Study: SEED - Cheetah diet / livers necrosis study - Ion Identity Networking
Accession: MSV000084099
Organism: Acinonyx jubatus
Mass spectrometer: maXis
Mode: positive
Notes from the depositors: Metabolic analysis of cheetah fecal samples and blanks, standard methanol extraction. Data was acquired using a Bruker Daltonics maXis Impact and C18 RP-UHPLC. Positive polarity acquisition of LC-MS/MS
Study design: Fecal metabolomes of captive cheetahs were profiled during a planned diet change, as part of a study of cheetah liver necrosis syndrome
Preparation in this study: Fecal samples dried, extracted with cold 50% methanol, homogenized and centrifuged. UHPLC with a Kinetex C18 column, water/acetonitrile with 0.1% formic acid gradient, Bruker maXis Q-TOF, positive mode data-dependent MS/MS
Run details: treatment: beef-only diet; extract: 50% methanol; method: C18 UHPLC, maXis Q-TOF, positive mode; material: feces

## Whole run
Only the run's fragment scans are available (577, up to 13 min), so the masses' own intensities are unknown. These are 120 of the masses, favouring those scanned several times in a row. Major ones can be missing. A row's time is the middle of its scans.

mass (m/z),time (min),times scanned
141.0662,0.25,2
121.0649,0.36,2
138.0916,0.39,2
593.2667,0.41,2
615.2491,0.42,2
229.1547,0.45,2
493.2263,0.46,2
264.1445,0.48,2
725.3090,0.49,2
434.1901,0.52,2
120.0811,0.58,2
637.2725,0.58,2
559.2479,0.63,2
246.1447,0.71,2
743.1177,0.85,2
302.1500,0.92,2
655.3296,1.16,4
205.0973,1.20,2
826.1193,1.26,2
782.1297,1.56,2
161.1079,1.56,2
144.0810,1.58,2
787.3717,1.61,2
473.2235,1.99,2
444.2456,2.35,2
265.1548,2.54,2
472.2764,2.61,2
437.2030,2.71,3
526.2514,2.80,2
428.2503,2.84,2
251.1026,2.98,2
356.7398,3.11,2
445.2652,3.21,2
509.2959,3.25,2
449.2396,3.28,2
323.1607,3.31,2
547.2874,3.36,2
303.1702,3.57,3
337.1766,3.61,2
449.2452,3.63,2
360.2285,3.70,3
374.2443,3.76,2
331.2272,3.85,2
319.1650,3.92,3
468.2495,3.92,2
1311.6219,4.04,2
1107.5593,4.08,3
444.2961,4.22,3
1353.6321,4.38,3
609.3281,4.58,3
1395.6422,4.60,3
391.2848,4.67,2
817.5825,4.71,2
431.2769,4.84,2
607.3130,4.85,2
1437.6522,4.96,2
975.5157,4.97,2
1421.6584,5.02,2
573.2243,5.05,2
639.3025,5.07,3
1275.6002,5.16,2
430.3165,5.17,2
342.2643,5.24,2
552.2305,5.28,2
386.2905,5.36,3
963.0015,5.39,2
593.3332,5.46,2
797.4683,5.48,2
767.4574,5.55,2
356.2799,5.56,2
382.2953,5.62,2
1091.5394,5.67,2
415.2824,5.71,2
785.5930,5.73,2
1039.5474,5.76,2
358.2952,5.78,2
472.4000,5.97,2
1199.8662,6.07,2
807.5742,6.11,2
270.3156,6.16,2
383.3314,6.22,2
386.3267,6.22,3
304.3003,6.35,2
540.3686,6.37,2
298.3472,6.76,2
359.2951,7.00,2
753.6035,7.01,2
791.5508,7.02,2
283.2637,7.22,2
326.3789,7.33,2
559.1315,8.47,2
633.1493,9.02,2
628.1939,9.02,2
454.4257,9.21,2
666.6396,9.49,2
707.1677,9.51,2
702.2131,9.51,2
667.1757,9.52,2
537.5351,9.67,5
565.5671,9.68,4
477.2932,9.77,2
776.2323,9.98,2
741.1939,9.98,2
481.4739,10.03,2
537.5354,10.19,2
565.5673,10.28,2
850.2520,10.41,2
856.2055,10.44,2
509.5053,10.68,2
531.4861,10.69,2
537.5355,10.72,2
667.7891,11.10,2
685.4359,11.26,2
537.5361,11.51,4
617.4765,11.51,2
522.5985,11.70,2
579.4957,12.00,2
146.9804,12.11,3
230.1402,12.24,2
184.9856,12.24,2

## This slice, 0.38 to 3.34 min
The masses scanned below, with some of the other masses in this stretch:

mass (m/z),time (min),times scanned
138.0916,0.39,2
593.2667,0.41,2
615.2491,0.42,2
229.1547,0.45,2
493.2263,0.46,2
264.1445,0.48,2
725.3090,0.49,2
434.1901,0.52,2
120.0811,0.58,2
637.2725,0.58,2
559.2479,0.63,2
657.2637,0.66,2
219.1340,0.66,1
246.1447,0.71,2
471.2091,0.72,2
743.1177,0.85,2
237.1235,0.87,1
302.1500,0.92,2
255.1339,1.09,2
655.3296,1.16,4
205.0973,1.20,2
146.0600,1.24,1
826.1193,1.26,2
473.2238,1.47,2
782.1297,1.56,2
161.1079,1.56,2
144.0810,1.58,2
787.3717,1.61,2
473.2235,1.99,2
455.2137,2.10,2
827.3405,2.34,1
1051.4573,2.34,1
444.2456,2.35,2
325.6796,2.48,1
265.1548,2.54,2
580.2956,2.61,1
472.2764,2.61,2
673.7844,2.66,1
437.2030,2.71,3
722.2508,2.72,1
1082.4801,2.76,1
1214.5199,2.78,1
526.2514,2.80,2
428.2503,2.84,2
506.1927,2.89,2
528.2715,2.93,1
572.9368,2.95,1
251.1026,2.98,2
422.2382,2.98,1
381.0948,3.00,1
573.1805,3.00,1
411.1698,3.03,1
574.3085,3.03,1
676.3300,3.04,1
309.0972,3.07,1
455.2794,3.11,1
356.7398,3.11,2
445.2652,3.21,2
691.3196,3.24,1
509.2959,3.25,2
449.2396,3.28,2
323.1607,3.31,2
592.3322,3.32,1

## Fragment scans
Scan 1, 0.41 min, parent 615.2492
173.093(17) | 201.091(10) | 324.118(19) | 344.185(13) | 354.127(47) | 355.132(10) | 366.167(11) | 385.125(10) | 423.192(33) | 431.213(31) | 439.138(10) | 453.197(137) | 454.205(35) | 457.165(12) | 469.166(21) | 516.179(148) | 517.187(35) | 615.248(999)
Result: Tentative composition C24H40N4NaO13+. (p = 0.54).
Fragment ions:
615.248 C24H40N4NaO13+ (precursor)
517.187 C19H32N3NaO12+•
516.179 C19H31N3NaO12+ (C5H9NO lost)
457.165 C14H30N2NaO13+
453.197 C18H30N4NaO8+
385.125 C16H21N2O9+
366.167 C17H24N3O6+
354.127 C13H21N3NaO7+
344.185 C20H26NO4+
324.118 C12H19N3NaO6+
201.091 C13H13O2+
173.093 C7H13N2O3+

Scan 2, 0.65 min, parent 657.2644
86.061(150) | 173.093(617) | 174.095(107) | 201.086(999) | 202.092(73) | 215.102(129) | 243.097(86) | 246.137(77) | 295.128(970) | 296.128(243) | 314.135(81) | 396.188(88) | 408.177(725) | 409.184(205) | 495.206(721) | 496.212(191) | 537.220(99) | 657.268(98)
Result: Likely formula C28H40N4O14 ([M+H]+, ion C28H41N4O14+). (p = 0.82). Class: Carboxylic acids and derivatives.
Fragment ions:
657.268 C28H41N4O14+ (precursor)
409.184 C19H27N3O7+•
408.177 C19H26N3O7+
396.188 C16H30NO10+
314.135 C13H20N3O6+
296.128 C18H18NO3+
243.097 C10H15N2O5+
215.102 C9H15N2O4+
173.093 C7H13N2O3+
86.061 C4H8NO+

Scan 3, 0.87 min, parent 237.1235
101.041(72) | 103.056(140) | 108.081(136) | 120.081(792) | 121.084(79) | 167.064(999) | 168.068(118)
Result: Likely formula C12H16N2O3 ([M+H]+, ion C12H17N2O3+).

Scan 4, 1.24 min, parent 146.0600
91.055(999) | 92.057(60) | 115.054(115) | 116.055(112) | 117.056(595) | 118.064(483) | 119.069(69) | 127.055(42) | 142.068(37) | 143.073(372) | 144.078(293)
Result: Ion formula C9H8NO+; adduct and structure open. This scan alone may not settle the call.

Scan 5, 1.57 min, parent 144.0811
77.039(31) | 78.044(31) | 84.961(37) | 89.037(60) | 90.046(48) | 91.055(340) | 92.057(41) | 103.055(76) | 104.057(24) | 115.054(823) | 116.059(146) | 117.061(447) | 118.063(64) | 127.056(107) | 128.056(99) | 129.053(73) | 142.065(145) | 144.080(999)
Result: Ion formula C10H10N+; adduct and structure open. (p = 0.98). Class: Indoles and derivatives. This scan alone may not settle the call.
Fragment ions:
144.080 C10H10N+ (precursor)
115.054 C9H7+ (CH3N lost)
103.055 C8H7+ (C2H3N lost)
91.055 C7H7+ (C3H3N lost)

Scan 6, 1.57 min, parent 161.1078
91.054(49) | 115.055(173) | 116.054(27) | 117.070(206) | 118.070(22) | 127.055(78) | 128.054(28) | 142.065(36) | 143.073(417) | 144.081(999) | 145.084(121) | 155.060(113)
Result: [M+H]+ of C10H12N2, probably Tryptamine, NCCc1c[nH]c2ccccc12. (p = 0.83). Class: Indoles and derivatives.
Structure candidates for C10H12N2 [M+H]+, most likely first:
Tryptamine, NCCc1c[nH]c2ccccc12: 83%
other: 17%
Fragment ions:
144.081 C10H10N+ (NH3 lost)
143.073 C10H9N+•
117.070 C9H9+ (CH4N2 lost)
115.055 C9H7+ (CH6N2 lost)
91.054 C7H7+ (C3H6N2 lost)

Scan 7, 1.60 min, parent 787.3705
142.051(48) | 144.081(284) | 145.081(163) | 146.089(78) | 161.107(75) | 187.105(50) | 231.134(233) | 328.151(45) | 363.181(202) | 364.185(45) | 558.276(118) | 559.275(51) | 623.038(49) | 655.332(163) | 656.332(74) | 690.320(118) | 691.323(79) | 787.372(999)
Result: By mass alone: 161.107 C10H13N2+, 144.081 C10H10N+. No confident formula. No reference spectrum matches.

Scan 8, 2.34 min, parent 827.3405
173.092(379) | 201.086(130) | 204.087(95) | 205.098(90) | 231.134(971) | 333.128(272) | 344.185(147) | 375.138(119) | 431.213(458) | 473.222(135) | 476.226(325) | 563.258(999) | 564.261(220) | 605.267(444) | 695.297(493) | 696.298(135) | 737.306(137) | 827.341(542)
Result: Precursor loses C5H8O4 to 695.297. By mass alone: 173.092 C7H13N2O3+. No confident formula. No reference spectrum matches.

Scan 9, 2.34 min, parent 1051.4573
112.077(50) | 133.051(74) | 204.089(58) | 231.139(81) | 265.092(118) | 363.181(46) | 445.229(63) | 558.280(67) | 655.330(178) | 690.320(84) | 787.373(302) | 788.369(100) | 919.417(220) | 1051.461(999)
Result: Precursor loses C5H8O4 to 919.417. By mass alone: 133.051 C6H5N4+. No confident formula. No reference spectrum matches.

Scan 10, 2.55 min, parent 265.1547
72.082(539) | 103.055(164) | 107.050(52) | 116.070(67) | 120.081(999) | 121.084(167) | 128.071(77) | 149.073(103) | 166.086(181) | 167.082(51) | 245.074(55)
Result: Likely formula C14H20N2O3 ([M+H]+, ion C14H21N2O3+). (p = 0.98).
Structure candidates for C14H20N2O3 [M+H]+, most likely first:
Valylphenylalanine, CC(C)C(N)C(=O)NC(Cc1ccccc1)C(=O)O: 10%
other: 90%
Fragment ions:
167.082 C8H11N2O2+ (C6H10O lost)
166.086 C9H12NO2+ (C5H9NO lost)
128.071 C6H10NO2+
120.081 C8H10N+
107.050 C7H7O+
103.055 C8H7+
72.082 C4H10N+

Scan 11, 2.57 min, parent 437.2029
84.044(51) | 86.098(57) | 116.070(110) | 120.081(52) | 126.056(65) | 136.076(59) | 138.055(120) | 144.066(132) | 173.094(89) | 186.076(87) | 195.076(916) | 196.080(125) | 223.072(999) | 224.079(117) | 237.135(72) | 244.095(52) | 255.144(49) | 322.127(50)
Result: Tentative composition C20H29N4O7+. (p = 0.58).
Fragment ions:
255.144 C10H23O7+
237.135 C11H17N4O2+
223.072 C10H11N2O4+
195.076 C9H11N2O3+
186.076 C8H12NO4+
144.066 C6H10NO3+
138.055 C7H8NO2+
136.076 C8H10NO+
126.056 C6H8NO2+
120.081 C8H10N+
116.070 C5H10NO2+
84.044 C4H6NO+

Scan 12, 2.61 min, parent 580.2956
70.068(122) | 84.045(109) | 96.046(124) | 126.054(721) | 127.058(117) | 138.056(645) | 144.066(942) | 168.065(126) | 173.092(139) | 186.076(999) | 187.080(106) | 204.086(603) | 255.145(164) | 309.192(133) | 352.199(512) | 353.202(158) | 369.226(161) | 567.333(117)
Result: By mass alone: 173.092 C7H13N2O3+, 144.066 C6H10NO3+, 138.056 C7H8NO2+, 84.045 C4H6NO+. No confident formula. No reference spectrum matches.

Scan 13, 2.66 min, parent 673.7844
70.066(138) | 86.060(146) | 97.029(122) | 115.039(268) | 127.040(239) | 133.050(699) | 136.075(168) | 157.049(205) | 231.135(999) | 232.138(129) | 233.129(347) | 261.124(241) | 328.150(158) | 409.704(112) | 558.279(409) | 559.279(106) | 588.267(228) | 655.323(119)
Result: By mass alone: 133.050 C5H9O4+, 115.039 C5H7O3+, 97.029 C5H5O2+, 86.060 C4H8NO+. No confident formula. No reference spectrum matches.

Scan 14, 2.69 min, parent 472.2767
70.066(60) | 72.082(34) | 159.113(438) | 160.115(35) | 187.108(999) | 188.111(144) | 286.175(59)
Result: Tentative composition C21H38N5O7+. (p = 0.53).
Fragment ions:
286.175 C13H24N3O4+
187.108 C8H15N2O3+
159.113 C7H15N2O2+
70.066 C4H8N+

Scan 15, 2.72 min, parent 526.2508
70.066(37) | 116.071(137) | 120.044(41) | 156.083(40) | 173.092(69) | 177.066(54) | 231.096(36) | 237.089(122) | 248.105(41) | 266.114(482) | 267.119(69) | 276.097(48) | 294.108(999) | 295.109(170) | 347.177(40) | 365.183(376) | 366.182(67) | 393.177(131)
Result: By mass alone: 173.092 C7H13N2O3+, 116.071 C5H10NO2+. Formula candidates: C23H36N5O9+ 0.19. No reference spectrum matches.

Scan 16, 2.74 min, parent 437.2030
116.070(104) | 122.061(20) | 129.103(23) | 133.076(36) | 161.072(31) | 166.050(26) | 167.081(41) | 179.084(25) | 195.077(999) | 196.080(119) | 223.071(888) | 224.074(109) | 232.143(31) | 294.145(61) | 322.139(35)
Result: Tentative composition C20H29N4O7+. (p = 0.58).
Fragment ions:
294.145 C14H20N3O4+
223.071 C10H11N2O4+
195.077 C9H11N2O3+
116.070 C5H10NO2+

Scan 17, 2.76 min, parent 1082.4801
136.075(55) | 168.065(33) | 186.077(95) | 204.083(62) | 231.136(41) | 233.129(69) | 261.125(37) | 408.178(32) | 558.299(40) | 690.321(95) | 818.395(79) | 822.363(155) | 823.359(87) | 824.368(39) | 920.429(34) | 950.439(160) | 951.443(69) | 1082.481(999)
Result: Precursor loses C5H8O4 to 950.439, C6H10O5 to 920.429. No confident formula. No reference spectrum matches.

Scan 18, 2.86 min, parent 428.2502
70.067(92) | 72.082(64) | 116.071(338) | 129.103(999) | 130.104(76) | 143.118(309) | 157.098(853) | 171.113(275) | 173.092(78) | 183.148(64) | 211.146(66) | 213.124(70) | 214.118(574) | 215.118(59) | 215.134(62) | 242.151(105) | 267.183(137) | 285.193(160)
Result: Tentatively CC(C)C(NC(=O)CN)C(=O)NCC(=O)NC(C(=O)N1CCCC1C(=O)O)C(C)C or a related isomer (C19H33N5O6, [M+H]+). (p = 0.57).
Fragment ions:
285.193 C13H25N4O3+
267.183 C13H23N4O2+
242.151 C11H20N3O3+
215.118 C13H15N2O+
214.118 C9H16N3O3+
213.124 C10H17N2O3+
173.092 C7H13N2O3+
171.113 C8H15N2O2+
157.098 C7H13N2O2+
143.118 C7H15N2O+
129.103 C6H13N2O+
116.071 C5H10NO2+

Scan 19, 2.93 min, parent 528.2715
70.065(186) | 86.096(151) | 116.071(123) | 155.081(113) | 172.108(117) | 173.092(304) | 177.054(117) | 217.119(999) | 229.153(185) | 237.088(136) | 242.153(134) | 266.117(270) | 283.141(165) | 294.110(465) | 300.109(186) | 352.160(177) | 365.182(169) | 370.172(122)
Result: By mass alone: 173.092 C7H13N2O3+, 172.108 C7H14N3O2+, 116.071 C5H10NO2+, 86.096 C5H12N+, 70.065 C4H8N+. Possible markers: 86.096 (leucine or isoleucine immonium), 70.065 (proline immonium). No confident formula. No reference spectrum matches.

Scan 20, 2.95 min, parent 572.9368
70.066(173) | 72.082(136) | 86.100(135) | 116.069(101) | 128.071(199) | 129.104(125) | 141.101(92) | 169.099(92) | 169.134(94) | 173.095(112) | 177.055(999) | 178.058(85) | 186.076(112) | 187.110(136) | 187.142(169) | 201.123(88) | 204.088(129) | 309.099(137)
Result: By mass alone: 169.134 C9H17N2O+, 128.071 C6H10NO2+, 72.082 C4H10N+. No confident formula. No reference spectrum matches.

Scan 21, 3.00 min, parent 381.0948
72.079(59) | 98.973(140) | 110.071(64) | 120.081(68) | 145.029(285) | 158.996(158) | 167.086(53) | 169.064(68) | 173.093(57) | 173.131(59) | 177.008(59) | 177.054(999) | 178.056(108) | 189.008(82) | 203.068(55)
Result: By mass alone: 120.081 C8H10N+, 110.071 C5H8N3+. No confident formula. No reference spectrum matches.

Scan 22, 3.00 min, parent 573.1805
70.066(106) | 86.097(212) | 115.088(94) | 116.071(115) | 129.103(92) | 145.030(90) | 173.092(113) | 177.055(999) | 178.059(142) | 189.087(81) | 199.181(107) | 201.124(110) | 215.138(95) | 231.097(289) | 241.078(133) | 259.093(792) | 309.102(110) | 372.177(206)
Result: By mass alone: 173.092 C7H13N2O3+, 129.103 C6H13N2O+, 116.071 C5H10NO2+, 86.097 C5H12N+. Possible markers: 86.097 (leucine or isoleucine immonium). No confident formula. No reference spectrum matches.

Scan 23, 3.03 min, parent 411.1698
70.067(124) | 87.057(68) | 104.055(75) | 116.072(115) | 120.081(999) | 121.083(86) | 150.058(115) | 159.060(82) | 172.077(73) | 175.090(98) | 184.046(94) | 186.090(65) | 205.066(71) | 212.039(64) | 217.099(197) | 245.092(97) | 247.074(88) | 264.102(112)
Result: Tentatively Phe-Asn-Met, CSCCC(NC(=O)C(CC(N)=O)NC(=O)C(N)Cc1ccccc1)C(=O)O or a related isomer (C18H26N4O5S, [M+H]+). (p = 0.65).
Fragment ions:
212.039 C9H10NO3S+
205.066 C15H9O+
175.090 C7H15N2OS+
159.060 C6H11N2OS+
150.058 C5H12NO2S+
120.081 C8H10N+

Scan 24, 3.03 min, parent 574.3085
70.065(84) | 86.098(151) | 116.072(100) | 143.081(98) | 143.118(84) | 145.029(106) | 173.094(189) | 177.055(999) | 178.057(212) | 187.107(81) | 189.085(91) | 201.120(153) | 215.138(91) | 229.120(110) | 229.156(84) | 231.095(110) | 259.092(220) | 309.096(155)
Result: By mass alone: 143.118 C7H15N2O+, 70.065 C4H8N+. No confident formula. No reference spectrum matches.

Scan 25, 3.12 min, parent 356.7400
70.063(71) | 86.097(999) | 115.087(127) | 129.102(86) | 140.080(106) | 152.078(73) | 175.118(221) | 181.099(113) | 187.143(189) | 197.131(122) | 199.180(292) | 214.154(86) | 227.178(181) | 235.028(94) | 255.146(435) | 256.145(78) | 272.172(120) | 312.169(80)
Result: By mass alone: 115.087 C5H11N2O+. No confident formula. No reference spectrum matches.

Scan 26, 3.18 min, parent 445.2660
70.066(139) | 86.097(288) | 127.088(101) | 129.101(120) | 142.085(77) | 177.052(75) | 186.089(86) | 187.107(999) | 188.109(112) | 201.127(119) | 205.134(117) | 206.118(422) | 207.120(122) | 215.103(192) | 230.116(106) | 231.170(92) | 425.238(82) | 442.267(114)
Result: Likely formula C20H36N4O7 ([M+H]+, ion C20H37N4O7+). This scan alone may not settle the call. (p = 0.90).
Structure candidates for C20H36N4O7 [M+H]+, most likely first:
CC(C)CC(NC(=O)C(NC(=O)C(N)CC(=O)O)C(C)C)C(=O)NC(C(=O)O)C(C)C (in silico): 15%
CCC(C)C(NC(=O)C(NC(=O)C(N)CC(=O)O)C(C)C)C(=O)NC(C(=O)O)C(C)C (in silico): 4%
other: 81%
Fragment ions:
231.170 C11H23N2O3+
215.103 C9H15N2O4+
206.118 C12H16NO2+
205.134 C12H17N2O+
201.127 C12H15N3+•
187.107 C8H15N2O3+
127.088 C6H11N2O+
86.097 C5H12N+
70.066 C4H8N+

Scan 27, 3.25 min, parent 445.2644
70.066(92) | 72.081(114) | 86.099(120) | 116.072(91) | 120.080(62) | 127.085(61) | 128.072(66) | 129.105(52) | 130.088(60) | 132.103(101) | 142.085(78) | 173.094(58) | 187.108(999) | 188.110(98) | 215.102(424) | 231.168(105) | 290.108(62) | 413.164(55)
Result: By mass alone: 120.080 C8H10N+, 72.081 C4H10N+, 70.066 C4H8N+. No confident formula. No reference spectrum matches.

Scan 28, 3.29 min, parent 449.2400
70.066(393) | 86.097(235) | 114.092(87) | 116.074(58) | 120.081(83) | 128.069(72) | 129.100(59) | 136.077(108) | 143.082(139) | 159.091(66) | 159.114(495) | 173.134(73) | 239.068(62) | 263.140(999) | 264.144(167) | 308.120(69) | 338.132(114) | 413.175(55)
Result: Likely formula C22H32N4O6 ([M+H]+, ion C22H33N4O6+). (p = 0.90).
Structure candidates for C22H32N4O6 [M+H]+, most likely first:
CC(C)C(NC(=O)C(N)CO)C(=O)N1CCCC1C(=O)NC(Cc1ccccc1)C(=O)O (in silico): 22%
other: 78%
Fragment ions:
263.140 C14H19N2O3+
239.068 C10H11N2O5+
173.134 C13H17+
159.114 C7H15N2O2+
159.091 C10H11N2+
143.082 C6H11N2O2+
136.077 C8H10NO+
120.081 C8H10N+
114.092 C6H12NO+
86.097 C5H12N+
70.066 C4H8N+

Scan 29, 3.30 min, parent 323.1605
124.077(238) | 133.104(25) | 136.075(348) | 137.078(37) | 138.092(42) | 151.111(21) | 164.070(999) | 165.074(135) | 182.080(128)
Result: Tentative composition C16H23N2O5+. (p = 0.51).
Fragment ions:
164.070 C9H10NO2+
138.092 C8H12NO+
136.075 C8H10NO+
124.077 C7H10NO+

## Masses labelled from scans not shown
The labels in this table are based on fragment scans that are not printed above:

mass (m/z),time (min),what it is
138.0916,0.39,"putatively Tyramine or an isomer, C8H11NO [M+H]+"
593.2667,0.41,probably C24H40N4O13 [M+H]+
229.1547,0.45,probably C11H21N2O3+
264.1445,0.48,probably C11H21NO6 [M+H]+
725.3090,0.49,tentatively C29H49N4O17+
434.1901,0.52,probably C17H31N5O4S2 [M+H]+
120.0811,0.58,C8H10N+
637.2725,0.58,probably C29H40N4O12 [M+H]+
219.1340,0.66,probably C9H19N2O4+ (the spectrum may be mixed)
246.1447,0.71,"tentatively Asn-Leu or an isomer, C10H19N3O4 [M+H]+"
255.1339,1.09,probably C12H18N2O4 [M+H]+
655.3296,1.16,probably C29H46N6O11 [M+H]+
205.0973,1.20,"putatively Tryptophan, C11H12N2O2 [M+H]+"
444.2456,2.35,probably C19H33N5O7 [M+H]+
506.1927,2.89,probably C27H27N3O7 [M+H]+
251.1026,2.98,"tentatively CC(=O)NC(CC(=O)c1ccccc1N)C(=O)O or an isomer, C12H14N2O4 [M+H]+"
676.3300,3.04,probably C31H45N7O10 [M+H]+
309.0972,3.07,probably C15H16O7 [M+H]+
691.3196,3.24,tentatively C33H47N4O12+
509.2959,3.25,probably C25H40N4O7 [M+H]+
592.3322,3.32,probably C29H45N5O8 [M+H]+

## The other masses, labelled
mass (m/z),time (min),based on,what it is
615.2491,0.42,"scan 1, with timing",probably [M+Na]+ of the molecule that gives 593.2667 (C24H40N4O13)
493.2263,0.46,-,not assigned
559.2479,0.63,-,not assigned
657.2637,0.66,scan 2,probably C28H40N4O14 [M+H]+
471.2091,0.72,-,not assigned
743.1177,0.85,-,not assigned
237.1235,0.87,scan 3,probably C12H16N2O3 [M+H]+
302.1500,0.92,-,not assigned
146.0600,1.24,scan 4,probably C9H8NO+
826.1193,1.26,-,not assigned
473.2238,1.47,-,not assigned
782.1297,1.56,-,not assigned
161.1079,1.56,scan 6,"likely Tryptamine, C10H12N2 [M+H]+"
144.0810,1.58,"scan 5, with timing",probably [M+H-NH3]+ of the molecule that gives 161.1079 (likely Tryptamine)
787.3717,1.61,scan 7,not assigned
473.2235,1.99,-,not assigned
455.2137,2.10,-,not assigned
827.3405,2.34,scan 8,not assigned
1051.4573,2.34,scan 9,not assigned
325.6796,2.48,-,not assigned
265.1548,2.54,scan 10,probably C14H20N2O3 [M+H]+
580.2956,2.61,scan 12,not assigned
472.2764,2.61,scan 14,tentatively C21H38N5O7+
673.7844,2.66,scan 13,not assigned
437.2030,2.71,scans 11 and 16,tentatively C20H29N4O7+
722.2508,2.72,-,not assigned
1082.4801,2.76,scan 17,not assigned
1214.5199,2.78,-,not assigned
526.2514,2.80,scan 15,not assigned
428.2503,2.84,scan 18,"tentatively CC(C)C(NC(=O)CN)C(=O)NCC(=O)NC(C(=O)N1CCCC1C(=O)O)C(C)C or an isomer, C19H33N5O6 [M+H]+"
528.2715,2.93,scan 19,not assigned
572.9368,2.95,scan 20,not assigned
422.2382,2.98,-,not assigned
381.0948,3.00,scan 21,not assigned
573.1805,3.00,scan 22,not assigned
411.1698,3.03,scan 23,"tentatively Phe-Asn-Met or an isomer, C18H26N4O5S [M+H]+"
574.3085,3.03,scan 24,not assigned
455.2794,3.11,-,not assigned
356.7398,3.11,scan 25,not assigned
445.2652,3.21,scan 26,probably C20H36N4O7 [M+H]+
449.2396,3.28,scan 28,probably C22H32N4O6 [M+H]+
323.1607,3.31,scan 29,tentatively C16H23N2O5+

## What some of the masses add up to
- At 0.41 min, 2 masses probably come from one molecule, C24H40N4O13: 593.2667 [M+H]+ and 615.2491 [M+Na]+.
- At 1.56 min, 2 masses probably come from one molecule, likely Tryptamine (C10H12N2): 161.1079 [M+H]+ and 144.0810 [M+H-NH3]+.